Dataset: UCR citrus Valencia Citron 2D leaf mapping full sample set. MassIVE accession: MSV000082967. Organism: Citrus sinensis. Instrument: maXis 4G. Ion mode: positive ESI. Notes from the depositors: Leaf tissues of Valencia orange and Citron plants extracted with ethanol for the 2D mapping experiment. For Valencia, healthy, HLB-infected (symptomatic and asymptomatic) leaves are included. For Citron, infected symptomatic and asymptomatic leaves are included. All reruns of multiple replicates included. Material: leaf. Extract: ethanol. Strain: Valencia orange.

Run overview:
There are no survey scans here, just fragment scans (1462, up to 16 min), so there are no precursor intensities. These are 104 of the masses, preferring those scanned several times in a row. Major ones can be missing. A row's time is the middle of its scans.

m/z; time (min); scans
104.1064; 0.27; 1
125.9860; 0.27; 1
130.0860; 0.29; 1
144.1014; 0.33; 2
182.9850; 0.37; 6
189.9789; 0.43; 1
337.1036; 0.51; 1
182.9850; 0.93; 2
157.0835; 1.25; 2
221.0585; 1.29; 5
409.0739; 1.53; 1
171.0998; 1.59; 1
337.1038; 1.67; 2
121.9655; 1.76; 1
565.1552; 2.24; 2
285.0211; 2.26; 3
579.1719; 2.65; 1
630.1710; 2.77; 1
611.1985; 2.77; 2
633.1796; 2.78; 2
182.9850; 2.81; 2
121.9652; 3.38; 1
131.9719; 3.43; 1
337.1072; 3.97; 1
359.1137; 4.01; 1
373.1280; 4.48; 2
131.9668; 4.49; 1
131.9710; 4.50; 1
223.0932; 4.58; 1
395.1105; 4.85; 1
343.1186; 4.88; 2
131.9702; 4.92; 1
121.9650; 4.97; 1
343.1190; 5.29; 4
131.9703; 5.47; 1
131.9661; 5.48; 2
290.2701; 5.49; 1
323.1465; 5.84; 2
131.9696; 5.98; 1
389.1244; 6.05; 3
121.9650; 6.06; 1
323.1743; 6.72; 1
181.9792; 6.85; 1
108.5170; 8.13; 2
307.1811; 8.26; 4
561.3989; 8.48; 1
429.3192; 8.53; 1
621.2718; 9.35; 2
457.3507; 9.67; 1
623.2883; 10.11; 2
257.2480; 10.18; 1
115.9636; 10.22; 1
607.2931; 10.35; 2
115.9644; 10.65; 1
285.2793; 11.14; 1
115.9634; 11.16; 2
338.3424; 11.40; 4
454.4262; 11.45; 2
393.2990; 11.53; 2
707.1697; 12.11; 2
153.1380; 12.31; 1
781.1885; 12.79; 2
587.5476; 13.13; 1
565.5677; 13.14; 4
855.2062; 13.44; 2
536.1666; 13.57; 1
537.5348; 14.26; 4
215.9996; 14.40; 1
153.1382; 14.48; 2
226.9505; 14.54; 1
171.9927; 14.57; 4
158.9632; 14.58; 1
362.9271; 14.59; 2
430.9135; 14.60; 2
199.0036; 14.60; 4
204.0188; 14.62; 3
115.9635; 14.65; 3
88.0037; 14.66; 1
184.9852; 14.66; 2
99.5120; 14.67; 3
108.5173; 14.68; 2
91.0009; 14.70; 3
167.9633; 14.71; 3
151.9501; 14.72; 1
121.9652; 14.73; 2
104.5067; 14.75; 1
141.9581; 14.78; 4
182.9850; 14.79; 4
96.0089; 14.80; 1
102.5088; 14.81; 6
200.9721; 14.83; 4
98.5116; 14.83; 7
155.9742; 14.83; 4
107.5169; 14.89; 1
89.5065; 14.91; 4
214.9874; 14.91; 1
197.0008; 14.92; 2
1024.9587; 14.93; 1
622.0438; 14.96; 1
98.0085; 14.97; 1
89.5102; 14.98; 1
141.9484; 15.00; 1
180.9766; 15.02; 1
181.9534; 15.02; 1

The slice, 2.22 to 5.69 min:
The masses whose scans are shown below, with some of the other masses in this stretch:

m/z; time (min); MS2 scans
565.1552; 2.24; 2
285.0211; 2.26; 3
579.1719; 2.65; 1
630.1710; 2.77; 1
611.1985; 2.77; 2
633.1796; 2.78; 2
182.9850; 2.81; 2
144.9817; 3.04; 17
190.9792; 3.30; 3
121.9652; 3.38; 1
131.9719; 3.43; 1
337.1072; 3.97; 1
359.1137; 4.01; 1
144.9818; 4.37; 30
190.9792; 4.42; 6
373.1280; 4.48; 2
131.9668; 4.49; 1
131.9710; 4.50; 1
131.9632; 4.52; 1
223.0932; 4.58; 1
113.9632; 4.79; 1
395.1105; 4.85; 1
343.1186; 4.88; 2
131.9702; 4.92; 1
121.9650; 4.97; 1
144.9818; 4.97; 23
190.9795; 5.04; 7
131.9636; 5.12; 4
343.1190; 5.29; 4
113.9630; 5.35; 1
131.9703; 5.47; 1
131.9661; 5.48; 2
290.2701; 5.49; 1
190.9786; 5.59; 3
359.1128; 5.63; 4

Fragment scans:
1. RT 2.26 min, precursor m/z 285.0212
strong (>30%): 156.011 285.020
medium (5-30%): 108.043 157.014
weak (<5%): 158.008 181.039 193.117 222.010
[M+H]+ of C10H9ClN4O2S, probably Sulfachloropyridazine, Nc1ccc(S(=O)(=O)Nc2ccc(Cl)nn2)cc1. (p = 0.77). Likely class: Benzene and substituted derivatives.
Annotated peaks:
- 285.020 C10H10ClN4O2S+ precursor
- 156.011 C6H6NO2S+ from *S(=O)(=O)c1ccc(N)cc1
- 108.043 C6H6NO+ (loss of C4H4ClN3OS)
Candidates for C10H9ClN4O2S [M+H]+, with the chance of each:
- Sulfachloropyridazine, Nc1ccc(S(=O)(=O)Nc2ccc(Cl)nn2)cc1, p=0.77
- Sulfaclozine, Nc1ccc(S(=O)(=O)Nc2cncc(Cl)n2)cc1, p=0.11
- something else, p=0.12

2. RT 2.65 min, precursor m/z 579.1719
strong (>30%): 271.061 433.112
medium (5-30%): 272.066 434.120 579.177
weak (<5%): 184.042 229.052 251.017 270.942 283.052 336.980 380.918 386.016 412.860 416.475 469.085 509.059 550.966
Tentatively Isorhoifolin, CC1OC(OCC2OC(Oc3cc(O)c4c(=O)cc(-c5ccc(O)cc5)oc4c3)C(O)C(O)C2O)C(O)C(O)C1O or a related isomer (C27H30O14, [M+H]+). (p = 0.65).
Annotated peaks:
- 433.112 C21H21O10+ (loss of C6H10O4)
- 271.061 C15H11O5+

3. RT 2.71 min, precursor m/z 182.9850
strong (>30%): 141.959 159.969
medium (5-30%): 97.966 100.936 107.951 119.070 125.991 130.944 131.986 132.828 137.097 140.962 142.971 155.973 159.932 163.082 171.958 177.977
Reads as inorganic or metal-containing ion. A better scan would help confirm this. (p = 0.76)

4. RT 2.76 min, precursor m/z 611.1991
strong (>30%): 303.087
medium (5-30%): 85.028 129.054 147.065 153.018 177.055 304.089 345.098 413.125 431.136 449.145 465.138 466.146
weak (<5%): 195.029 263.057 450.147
Neutral formula C28H34O15 ([M+H]+); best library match Hesperidin, SMILES COc1ccc(C2CC(=O)c3c(O)cc(OC4OC(COC5OC(C)C(O)C(O)C5O)C(O)C(O)C4O)cc3O2)cc1O. Regioisomers cannot be ruled out by MS2. Class: Phenylpropanoids and polyketides > Flavonoids.
Annotated peaks:
- 465.138 C22H25O11+ (loss of C6H10O4)
- 449.145 C22H25O10+ (loss of C6H10O5)
- 345.098 C18H17O7+
- 303.087 C16H15O6+
- 195.029 C9H7O5+
- 177.055 C10H9O3+
- 153.018 C7H5O4+
- 147.065 C6H11O4+
- 129.054 C6H9O3+
- 85.028 C4H5O2+

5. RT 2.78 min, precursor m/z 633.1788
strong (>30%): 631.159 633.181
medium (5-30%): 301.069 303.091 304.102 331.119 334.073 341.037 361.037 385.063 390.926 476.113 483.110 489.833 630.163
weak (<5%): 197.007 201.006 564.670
Appears at about the same time as scan 4, and the two masses fit one molecule, C28H34O15, as [M+H]+ there and [M+Na]+ here. The ion is then C28H34NaO15+.
Annotated peaks:
- 633.181 C28H34NaO15+ precursor
- 385.063 C12H17O14+
- 331.119 C18H19O6+
- 303.091 C9H19O11+
- 197.007 C8H5O6+

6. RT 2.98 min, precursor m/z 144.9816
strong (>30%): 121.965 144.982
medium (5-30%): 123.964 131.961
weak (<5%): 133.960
Reads as inorganic or metal-containing ion. (p = 0.80)

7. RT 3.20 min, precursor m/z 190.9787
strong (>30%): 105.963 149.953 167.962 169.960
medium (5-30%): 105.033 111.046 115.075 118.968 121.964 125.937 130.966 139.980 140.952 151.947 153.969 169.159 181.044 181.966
Reads as inorganic or metal-containing ion. (p = 0.80)

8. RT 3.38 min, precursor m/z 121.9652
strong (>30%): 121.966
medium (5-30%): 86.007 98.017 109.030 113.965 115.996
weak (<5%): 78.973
Reads as inorganic or metal-containing ion. A better scan would help confirm this. (p = 0.72)

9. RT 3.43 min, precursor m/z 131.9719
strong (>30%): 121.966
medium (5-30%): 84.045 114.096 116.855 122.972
Reads as inorganic or metal-containing ion. A better scan would help confirm this. (p = 0.75)

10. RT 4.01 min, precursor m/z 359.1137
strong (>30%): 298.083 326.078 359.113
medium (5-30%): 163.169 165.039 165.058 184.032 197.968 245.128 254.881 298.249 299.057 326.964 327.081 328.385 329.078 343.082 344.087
Likely formula C19H18O7 ([M+H]+, ion C19H19O7+).

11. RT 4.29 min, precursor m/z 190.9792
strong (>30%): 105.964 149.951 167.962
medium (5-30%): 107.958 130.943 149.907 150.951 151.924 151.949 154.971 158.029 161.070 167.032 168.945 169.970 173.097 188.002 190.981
Reads as inorganic or metal-containing ion. (p = 0.80)

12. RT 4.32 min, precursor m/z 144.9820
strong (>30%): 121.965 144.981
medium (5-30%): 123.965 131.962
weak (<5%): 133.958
Reads as inorganic or metal-containing ion. (p = 0.80)

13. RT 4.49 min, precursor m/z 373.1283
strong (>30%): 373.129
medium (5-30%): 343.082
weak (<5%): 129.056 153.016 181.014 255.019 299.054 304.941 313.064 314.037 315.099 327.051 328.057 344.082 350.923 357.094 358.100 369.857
Likely formula C20H20O7 ([M+H]+, ion C20H21O7+). (p = 0.81).
Annotated peaks:
- 373.129 C20H21O7+ precursor
- 357.094 C19H17O7+ (loss of CH4)
- 343.082 C18H15O7+ (loss of C2H6)
- 299.054 C16H11O6+ (loss of C4H10O)
- 181.014 C8H5O5+ (loss of C12H16O2)
- 153.016 C7H5O4+

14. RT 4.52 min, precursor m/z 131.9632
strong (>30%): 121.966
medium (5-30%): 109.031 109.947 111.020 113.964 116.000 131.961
Reads as inorganic or metal-containing ion. (p = 0.80)

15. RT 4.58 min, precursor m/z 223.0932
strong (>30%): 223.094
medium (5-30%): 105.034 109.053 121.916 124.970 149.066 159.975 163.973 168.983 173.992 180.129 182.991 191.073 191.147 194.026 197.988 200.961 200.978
The ion is C10H16NaO4+. Another ion of the same compound would help confirm this.

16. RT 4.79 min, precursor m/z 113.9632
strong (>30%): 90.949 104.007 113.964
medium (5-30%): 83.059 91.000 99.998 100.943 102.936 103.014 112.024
Reads as inorganic or metal-containing ion. A better scan would help confirm this. (p = 0.68)

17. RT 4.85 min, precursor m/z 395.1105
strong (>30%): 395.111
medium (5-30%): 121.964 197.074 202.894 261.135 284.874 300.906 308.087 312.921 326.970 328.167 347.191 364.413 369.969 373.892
The ion is C20H20NaO7+. A better scan would help confirm this.

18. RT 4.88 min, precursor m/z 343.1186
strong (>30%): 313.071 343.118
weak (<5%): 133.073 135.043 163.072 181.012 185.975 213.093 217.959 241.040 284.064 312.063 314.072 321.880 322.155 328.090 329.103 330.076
Likely formula C19H18O6 ([M+H]+, ion C19H19O6+). (p = 0.81).
Annotated peaks:
- 343.118 C19H19O6+ precursor
- 329.103 C18H17O6+ (loss of CH2)
- 313.071 C17H13O6+ (loss of C2H6)
- 181.012 C8H5O5+ (loss of C11H14O)
- 135.043 C8H7O2+

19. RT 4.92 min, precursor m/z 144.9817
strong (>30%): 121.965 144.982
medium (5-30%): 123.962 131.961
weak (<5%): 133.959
Reads as inorganic or metal-containing ion. (p = 0.80)

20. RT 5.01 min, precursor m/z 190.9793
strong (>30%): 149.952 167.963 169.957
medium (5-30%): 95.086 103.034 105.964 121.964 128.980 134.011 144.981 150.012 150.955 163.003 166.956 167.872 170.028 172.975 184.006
Reads as inorganic or metal-containing ion. (p = 0.80)

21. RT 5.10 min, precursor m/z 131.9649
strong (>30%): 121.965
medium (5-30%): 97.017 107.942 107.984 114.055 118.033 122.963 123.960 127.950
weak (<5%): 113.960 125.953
Reads as inorganic or metal-containing ion. A better scan would help confirm this. (p = 0.73)

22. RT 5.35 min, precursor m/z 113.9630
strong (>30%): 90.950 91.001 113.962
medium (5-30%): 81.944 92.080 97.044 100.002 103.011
Reads as inorganic or metal-containing ion. A better scan would help confirm this. (p = 0.66)

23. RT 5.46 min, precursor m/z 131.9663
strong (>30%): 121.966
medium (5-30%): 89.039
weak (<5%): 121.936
Reads as inorganic or metal-containing ion. A better scan would help confirm this. (p = 0.65)

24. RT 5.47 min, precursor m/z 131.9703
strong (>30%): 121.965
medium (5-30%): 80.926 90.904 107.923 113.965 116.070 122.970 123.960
Reads as inorganic or metal-containing ion. (p = 0.80)

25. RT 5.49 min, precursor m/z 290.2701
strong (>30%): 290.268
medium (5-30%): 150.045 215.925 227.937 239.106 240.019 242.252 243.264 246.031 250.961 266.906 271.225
Tentative composition C16H36NO3+. A better scan would help confirm this.

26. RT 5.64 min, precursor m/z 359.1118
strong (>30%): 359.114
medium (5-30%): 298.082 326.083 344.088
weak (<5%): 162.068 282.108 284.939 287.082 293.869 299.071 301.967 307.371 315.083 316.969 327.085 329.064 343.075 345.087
Likely formula C19H18O7 ([M+H]+, ion C19H19O7+).

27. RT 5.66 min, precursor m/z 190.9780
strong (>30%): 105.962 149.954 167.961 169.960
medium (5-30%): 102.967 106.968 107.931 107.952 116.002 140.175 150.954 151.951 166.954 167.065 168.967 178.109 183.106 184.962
Reads as inorganic or metal-containing ion. (p = 0.80)

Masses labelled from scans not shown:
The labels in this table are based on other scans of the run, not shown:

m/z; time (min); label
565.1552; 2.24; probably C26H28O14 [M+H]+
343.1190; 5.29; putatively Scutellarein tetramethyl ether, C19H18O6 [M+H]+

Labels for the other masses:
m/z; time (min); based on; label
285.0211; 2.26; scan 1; likely Sulfachloropyridazine, C10H9ClN4O2S [M+H]+, often an added standard
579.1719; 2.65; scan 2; tentatively Isorhoifolin or an isomer, C27H30O14 [M+H]+
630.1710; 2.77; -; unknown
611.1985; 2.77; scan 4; putatively Hesperidin or an isomer, C28H34O15 [M+H]+
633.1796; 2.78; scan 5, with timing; probably [M+Na]+ of the molecule that gives 611.1985 (putatively Hesperidin or an isomer)
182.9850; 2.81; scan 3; probably an inorganic or metal-containing ion
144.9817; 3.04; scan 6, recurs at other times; probably an inorganic or metal-containing ion (perhaps background, or a peak's tail)
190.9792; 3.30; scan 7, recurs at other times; probably an inorganic or metal-containing ion (perhaps background, or a peak's tail)
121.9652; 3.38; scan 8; probably an inorganic or metal-containing ion
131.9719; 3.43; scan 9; probably an inorganic or metal-containing ion
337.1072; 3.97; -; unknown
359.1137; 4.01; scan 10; probably C19H18O7 [M+H]+
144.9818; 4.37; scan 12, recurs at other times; probably an inorganic or metal-containing ion (perhaps background, or a peak's tail)
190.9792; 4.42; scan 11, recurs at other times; probably an inorganic or metal-containing ion (perhaps background, or a peak's tail)
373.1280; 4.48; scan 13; probably C20H20O7 [M+H]+
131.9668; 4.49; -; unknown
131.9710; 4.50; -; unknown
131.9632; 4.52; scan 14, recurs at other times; probably an inorganic or metal-containing ion (perhaps background, or a peak's tail)
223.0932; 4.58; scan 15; probably C10H16NaO4+
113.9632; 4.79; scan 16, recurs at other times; probably an inorganic or metal-containing ion (perhaps background, or a peak's tail)
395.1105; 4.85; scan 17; probably C20H20NaO7+
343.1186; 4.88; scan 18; probably C19H18O6 [M+H]+
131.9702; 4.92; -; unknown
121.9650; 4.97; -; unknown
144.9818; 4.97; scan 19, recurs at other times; probably an inorganic or metal-containing ion (perhaps background, or a peak's tail)
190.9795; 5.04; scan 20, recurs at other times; probably an inorganic or metal-containing ion (perhaps background, or a peak's tail)
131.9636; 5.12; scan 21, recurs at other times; probably an inorganic or metal-containing ion (perhaps background, or a peak's tail)
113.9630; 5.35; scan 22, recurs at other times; probably an inorganic or metal-containing ion (perhaps background, or a peak's tail)
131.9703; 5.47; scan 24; probably an inorganic or metal-containing ion
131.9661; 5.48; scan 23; probably an inorganic or metal-containing ion
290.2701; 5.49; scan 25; tentatively C16H36NO3+
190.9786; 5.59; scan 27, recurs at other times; probably an inorganic or metal-containing ion (perhaps background, or a peak's tail)
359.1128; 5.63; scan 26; probably C19H18O7 [M+H]+

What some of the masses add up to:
- At 2.77 min, 2 masses probably come from one molecule, putatively Hesperidin or an isomer (C28H34O15): 611.1985 [M+H]+ and 633.1796 [M+Na]+.